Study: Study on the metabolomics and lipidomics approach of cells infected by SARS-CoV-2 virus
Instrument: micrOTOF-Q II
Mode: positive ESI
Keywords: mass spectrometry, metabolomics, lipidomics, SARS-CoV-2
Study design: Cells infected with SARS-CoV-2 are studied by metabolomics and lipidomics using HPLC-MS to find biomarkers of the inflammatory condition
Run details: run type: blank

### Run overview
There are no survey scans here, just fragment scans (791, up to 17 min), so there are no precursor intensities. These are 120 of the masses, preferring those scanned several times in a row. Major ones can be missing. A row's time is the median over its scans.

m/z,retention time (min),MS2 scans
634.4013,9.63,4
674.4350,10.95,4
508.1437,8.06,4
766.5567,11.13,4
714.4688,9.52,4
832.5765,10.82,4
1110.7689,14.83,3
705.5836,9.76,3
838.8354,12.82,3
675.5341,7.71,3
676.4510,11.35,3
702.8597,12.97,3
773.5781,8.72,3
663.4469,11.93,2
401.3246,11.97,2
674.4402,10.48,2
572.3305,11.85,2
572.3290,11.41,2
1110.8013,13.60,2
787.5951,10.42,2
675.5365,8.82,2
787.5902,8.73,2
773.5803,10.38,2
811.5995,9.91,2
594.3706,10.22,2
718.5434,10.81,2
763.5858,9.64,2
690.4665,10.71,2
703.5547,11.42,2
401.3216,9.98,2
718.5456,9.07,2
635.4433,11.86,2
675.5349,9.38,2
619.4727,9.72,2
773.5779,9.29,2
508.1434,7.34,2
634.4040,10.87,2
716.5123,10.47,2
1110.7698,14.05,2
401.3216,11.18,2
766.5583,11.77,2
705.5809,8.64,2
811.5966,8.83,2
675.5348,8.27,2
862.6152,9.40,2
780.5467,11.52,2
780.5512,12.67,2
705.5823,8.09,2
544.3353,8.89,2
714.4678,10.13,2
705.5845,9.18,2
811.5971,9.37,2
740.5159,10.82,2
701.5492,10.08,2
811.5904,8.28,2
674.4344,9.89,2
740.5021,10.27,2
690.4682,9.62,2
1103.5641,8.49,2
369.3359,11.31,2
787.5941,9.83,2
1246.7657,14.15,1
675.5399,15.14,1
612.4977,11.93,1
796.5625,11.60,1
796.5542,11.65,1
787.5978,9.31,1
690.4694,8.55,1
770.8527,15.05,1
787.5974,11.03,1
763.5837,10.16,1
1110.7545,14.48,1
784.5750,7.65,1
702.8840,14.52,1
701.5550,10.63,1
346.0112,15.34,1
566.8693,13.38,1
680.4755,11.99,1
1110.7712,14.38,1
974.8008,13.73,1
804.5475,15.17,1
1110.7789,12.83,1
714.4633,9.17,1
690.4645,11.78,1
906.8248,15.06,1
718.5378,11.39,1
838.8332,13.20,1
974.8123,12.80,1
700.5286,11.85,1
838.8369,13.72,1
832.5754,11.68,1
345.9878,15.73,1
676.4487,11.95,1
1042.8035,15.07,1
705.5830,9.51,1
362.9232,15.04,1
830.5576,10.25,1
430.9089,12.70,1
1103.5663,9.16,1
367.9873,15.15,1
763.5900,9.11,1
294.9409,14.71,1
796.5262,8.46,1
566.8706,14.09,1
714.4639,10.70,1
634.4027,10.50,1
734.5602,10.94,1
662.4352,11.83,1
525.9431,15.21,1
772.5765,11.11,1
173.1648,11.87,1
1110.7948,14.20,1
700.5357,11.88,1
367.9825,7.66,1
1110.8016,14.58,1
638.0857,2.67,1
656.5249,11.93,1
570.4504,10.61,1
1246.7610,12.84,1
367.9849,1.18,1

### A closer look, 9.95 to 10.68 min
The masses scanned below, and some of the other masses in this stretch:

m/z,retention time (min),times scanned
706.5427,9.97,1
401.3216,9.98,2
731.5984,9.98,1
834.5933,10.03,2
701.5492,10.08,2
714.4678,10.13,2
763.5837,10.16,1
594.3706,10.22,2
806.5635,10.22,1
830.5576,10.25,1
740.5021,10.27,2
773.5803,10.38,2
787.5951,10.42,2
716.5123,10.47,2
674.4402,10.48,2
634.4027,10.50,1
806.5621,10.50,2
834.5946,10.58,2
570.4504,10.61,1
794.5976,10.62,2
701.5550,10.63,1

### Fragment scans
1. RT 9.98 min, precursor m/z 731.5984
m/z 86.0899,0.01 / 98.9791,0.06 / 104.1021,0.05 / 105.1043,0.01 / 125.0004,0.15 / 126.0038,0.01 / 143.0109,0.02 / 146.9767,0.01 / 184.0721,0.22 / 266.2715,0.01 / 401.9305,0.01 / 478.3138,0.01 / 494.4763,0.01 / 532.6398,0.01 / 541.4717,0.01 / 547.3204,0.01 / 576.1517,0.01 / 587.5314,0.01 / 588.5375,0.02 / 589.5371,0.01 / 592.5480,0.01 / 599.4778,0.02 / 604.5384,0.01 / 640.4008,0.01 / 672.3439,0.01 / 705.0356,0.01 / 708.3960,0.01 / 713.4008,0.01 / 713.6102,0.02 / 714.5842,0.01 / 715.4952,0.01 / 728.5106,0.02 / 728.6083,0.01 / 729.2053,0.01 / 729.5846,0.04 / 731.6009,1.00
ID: Ion formula C41H84N2O6P+; adduct and structure open.

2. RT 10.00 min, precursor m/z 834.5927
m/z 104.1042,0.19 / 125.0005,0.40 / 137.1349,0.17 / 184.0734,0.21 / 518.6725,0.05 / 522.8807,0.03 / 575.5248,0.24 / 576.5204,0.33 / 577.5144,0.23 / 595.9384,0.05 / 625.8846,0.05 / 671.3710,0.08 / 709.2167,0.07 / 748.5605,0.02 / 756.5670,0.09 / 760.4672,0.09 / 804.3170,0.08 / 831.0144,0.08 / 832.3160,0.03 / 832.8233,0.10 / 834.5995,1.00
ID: Fragments are those of a phosphatidylcholine. Mass fits PC 40:6, C48H84NO8P, as [M+H]+.
Peak formulas, by exact mass:
m/z 577.5144 C37H69O4+
m/z 748.5605 C44H79NO6P+ loss of C4H6O2
m/z 756.5670 C46H79NO5P+ loss of C2H6O3
m/z 834.5995 C48H85NO8P+ precursor

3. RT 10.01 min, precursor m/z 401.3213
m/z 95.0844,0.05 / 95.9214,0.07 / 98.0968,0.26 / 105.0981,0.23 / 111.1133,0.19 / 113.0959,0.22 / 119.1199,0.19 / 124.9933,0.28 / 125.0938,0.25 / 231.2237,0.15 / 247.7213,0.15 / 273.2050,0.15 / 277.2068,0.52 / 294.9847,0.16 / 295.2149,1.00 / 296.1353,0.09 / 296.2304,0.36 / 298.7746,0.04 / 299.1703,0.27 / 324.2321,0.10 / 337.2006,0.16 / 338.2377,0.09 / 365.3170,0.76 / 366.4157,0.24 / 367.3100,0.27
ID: Small ions: 113.0959 C7H13O+, 98.0968 C6H12N+.

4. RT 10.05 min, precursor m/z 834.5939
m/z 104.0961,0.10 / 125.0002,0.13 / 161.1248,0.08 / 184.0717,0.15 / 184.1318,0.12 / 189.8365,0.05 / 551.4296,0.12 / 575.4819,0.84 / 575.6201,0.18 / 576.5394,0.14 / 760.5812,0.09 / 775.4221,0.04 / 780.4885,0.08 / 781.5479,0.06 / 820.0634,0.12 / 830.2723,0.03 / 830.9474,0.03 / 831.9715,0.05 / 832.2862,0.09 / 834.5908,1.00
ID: Ion formula probably C48H85NO8P+.

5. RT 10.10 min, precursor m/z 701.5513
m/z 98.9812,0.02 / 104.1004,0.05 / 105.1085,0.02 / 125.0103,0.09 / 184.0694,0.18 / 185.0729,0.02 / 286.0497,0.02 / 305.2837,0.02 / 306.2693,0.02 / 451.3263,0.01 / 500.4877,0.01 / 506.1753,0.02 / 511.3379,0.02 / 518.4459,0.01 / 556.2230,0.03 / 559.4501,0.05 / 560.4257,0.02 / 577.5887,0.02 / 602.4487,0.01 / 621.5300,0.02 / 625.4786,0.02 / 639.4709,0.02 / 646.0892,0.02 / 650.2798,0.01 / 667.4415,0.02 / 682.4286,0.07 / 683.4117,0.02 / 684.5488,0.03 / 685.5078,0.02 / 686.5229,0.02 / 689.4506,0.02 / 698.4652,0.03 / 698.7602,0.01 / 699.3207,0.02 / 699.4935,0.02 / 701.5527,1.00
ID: Ion formula probably C39H78N2O6P+.

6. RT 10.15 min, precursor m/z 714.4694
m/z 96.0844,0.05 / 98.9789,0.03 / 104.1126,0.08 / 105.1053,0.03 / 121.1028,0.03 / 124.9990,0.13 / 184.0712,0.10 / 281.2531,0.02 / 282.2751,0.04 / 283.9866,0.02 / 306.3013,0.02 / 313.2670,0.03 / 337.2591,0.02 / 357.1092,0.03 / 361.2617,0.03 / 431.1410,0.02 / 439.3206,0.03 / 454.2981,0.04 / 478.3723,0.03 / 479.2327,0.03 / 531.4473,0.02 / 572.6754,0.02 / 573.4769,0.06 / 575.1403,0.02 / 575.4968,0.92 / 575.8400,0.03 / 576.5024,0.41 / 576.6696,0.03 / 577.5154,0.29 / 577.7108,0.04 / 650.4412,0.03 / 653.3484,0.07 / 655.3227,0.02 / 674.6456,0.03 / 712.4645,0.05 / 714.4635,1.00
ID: A weak lead: PS 32:2, C38H70NO10P, [M+H-H2O]+. This scan alone may not settle the call.
Peak formulas, by exact mass:
m/z 124.9990 C2H6O4P+
m/z 184.0712 C5H15NO4P+
m/z 575.4968 C37H67O4+
m/z 577.5154 C37H69O4+
m/z 714.4635 C38H69NO9P+ precursor

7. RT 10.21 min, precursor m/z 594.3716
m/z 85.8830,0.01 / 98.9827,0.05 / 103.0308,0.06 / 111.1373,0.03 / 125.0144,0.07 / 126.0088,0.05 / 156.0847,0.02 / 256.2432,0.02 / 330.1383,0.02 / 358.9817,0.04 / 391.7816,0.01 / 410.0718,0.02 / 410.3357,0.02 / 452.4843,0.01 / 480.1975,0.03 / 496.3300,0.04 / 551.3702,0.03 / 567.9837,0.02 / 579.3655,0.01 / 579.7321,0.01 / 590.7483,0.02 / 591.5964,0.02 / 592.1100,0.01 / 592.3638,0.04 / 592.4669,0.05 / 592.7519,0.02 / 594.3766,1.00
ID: Tentative formulas, best first: C29H57NO9P+ 0.23.

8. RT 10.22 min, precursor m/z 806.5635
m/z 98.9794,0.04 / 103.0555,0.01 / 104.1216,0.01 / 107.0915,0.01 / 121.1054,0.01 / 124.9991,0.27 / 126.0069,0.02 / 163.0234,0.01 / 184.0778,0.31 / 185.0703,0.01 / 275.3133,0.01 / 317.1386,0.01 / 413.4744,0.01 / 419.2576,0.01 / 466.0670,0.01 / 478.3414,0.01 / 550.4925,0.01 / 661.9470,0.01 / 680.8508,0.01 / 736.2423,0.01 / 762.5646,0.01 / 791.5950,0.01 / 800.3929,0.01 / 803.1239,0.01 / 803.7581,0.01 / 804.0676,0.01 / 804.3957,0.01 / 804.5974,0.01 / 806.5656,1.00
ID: Ion formula C46H81NO8P+; adduct and structure open.

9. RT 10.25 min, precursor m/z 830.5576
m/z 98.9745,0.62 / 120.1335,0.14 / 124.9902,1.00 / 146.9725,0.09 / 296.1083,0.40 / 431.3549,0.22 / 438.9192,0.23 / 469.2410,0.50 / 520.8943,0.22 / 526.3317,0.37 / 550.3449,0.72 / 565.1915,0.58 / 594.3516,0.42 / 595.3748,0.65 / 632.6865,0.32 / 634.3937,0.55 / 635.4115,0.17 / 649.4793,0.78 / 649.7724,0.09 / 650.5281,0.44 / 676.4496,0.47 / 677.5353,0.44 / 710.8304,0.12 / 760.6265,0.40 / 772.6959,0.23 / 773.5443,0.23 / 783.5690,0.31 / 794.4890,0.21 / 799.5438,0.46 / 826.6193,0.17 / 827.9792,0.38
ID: Ion formula probably C46H82NNaO8P+. Another ion of the same compound would help confirm this.

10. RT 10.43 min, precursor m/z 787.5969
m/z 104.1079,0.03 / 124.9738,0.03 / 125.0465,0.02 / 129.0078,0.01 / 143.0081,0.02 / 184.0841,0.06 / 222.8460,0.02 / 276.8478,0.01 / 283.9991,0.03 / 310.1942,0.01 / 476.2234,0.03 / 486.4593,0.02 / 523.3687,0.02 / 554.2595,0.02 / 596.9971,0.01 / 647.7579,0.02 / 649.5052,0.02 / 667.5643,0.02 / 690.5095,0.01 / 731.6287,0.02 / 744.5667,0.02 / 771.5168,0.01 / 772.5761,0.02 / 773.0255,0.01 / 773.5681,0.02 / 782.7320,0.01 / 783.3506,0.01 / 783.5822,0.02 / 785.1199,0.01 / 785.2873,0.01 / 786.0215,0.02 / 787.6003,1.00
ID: Ion formula probably C44H85NO8P+. What was isolated is the M+1 isotope of that ion.

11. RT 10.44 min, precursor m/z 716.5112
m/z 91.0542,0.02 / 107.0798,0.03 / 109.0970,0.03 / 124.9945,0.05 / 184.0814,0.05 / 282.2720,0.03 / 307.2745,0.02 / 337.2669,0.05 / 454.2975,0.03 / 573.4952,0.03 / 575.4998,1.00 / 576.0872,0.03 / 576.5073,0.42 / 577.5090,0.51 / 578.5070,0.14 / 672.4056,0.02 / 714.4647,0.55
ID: A weak lead: PE 34:2, C39H74NO8P, [M+H]+. This scan alone may not settle the call.
Peak formulas, by exact mass:
m/z 575.4998 C37H67O4+
m/z 576.5073 C33H71NO4P+

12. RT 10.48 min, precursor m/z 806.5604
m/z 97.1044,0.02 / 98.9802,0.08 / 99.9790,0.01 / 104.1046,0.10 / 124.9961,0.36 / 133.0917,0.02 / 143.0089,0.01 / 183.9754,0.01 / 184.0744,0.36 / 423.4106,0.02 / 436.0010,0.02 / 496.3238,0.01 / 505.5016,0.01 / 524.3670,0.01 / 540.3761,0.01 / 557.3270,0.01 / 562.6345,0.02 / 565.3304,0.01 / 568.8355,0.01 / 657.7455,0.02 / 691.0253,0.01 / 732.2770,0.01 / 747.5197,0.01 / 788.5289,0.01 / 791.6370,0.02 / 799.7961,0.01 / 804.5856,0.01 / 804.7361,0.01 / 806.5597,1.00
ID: Probably PC 38:6, C46H80NO8P, as [M+H]+.

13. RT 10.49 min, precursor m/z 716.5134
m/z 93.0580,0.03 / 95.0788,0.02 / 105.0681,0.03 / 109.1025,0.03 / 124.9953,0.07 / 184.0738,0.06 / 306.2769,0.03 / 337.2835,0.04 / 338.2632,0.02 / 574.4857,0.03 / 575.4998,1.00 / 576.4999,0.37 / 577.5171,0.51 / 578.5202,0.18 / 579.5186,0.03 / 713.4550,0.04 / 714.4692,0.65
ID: Ion formula probably C39H75NO8P+. Likely class: Glycerophospholipids.
Peak formulas, by exact mass:
m/z 575.4998 C37H67O4+
m/z 577.5171 C37H69O4+

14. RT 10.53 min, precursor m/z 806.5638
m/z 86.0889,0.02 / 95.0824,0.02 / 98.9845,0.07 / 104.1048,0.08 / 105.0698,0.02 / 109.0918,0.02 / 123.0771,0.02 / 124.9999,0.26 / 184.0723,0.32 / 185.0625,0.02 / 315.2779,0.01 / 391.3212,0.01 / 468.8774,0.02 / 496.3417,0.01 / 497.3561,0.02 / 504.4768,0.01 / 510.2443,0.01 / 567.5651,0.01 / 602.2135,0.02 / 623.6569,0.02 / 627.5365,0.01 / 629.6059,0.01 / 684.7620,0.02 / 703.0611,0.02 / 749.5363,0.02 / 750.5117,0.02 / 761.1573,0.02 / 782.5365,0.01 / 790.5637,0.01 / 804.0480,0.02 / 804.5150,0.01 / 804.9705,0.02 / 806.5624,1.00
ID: Level 3: PC 38:6 | C46H80NO8P | [M+H]+.
Peak formulas, by exact mass:
m/z 98.9845 H4O4P+
m/z 105.0698 C8H9+
m/z 124.9999 C2H6O4P+
m/z 184.0723 C5H15NO4P+
m/z 497.3561 C25H54O7P+
m/z 504.4768 C33H62NO2+
m/z 806.5624 C46H81NO8P+ precursor

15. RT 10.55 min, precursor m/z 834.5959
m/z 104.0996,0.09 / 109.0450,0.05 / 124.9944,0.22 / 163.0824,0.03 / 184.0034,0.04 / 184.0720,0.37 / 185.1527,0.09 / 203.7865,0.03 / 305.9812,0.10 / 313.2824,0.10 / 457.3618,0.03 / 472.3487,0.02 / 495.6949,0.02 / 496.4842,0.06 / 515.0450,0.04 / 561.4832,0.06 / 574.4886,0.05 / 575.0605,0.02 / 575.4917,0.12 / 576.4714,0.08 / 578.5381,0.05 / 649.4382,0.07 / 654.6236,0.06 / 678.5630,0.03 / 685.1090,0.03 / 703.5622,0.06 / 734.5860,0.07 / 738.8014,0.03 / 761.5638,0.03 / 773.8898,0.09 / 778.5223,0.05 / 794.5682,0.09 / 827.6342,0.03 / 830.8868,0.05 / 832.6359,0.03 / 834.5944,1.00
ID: PC 40:6, C48H84NO8P, [M+H]+; phosphatidylcholine by its class-specific fragments.
Peak formulas, by exact mass:
m/z 184.0720 C5H15NO4P+
m/z 185.1527 C11H21O2+
m/z 496.4842 C35H62N+
m/z 561.4832 C36H65O4+
m/z 574.4886 C33H69NO4P+
m/z 654.6236 C45H82O2+•
m/z 794.5682 C45H81NO8P+ loss of C3H4
m/z 834.5944 C48H85NO8P+ precursor

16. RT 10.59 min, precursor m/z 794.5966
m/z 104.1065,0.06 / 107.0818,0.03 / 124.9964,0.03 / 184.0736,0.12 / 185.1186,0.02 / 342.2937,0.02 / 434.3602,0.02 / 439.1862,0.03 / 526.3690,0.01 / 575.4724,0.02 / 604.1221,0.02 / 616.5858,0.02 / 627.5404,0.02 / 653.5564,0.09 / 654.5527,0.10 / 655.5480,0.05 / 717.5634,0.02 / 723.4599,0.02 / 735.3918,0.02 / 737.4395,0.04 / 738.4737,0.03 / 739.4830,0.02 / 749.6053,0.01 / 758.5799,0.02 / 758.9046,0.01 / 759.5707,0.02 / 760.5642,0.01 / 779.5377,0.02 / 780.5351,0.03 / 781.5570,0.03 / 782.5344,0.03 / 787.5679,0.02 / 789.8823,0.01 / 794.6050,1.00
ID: Lipid: PC O-38:5 (C46H84NO7P, [M+H]+).
Peak formulas, by exact mass:
m/z 104.1065 C5H14NO+
m/z 185.1186 C13H15N+•
m/z 434.3602 C27H48NO3+
m/z 653.5564 C40H78O4P+
m/z 654.5527 C39H77NO4P+
m/z 749.6053 C45H84NO5P+•
m/z 758.5799 C46H81NO5P+ loss of 2 H2O
m/z 760.5642 C45H79NO6P+
m/z 794.6050 C46H85NO7P+ precursor

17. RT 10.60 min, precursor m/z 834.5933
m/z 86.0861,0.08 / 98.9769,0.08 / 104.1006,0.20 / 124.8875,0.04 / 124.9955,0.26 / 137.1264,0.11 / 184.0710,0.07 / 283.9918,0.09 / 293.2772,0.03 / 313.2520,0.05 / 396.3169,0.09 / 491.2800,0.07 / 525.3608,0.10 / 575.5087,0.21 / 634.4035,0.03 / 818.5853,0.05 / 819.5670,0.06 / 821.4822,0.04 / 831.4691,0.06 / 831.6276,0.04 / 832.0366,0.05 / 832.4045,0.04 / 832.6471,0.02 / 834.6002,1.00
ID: Ion formula probably C48H85NO8P+.

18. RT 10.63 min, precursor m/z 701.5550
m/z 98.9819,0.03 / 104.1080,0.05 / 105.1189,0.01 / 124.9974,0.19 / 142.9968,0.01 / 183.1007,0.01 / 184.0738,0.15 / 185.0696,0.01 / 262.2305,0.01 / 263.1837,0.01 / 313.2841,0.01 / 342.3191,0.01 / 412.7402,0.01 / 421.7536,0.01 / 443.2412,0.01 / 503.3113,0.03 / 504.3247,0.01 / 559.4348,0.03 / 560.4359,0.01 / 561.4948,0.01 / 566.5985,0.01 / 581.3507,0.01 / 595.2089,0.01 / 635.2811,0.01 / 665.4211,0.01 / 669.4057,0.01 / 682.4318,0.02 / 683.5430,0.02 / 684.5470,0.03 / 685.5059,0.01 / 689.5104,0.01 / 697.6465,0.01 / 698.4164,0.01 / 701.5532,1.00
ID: [M+H]+ of SM 34:2;O2, C39H77N2O6P (rule-based lipid annotation).
Peak formulas, by exact mass:
m/z 124.9974 C4HN2O3+
m/z 185.0696 C11H9N2O+
m/z 683.5430 C39H76N2O5P+ loss of H2O
m/z 701.5532 C39H78N2O6P+ precursor

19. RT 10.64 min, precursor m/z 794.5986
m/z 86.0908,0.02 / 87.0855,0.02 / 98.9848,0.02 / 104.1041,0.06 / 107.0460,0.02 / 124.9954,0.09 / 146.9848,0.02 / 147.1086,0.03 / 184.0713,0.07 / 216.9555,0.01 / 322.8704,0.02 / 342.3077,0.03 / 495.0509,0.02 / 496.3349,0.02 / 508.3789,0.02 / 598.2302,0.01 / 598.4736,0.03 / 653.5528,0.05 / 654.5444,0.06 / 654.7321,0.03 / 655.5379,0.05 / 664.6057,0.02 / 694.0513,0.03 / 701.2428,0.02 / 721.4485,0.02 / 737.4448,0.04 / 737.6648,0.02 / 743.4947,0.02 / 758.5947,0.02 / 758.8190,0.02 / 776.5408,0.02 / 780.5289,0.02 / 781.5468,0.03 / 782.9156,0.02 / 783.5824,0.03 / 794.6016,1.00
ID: Ion formula probably C46H85NO7P+.

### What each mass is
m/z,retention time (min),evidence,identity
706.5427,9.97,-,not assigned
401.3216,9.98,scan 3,not assigned
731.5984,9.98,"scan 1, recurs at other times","probably C41H84N2O6P+ (perhaps background, or a peak's tail)"
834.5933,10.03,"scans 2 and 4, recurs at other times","PC 40:6, C48H84NO8P [M+H]+ (perhaps background, or a peak's tail)"
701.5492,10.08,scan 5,tentatively C39H78N2O6P+
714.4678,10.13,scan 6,"tentatively PS 32:2, C38H70NO10P [M+H-H2O]+"
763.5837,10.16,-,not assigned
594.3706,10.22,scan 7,not assigned
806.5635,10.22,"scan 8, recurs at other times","probably C46H81NO8P+ (perhaps background, or a peak's tail)"
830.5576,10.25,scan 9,tentatively C46H82NNaO8P+
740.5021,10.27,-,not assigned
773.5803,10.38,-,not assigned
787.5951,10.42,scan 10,perhaps an isotope peak of C44H85NO8P+
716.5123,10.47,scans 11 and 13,"tentatively PE 34:2, C39H74NO8P [M+H]+"
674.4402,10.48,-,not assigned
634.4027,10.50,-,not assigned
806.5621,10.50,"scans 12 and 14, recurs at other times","likely PC 38:6, C46H80NO8P [M+H]+ (perhaps background, or a peak's tail)"
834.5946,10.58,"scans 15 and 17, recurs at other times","PC 40:6, C48H84NO8P [M+H]+ (perhaps background, or a peak's tail)"
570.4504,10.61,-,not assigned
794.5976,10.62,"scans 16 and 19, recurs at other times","PC O-38:5, C46H84NO7P [M+H]+ (perhaps background, or a peak's tail)"
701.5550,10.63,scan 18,"SM 34:2;O2, C39H77N2O6P [M+H]+"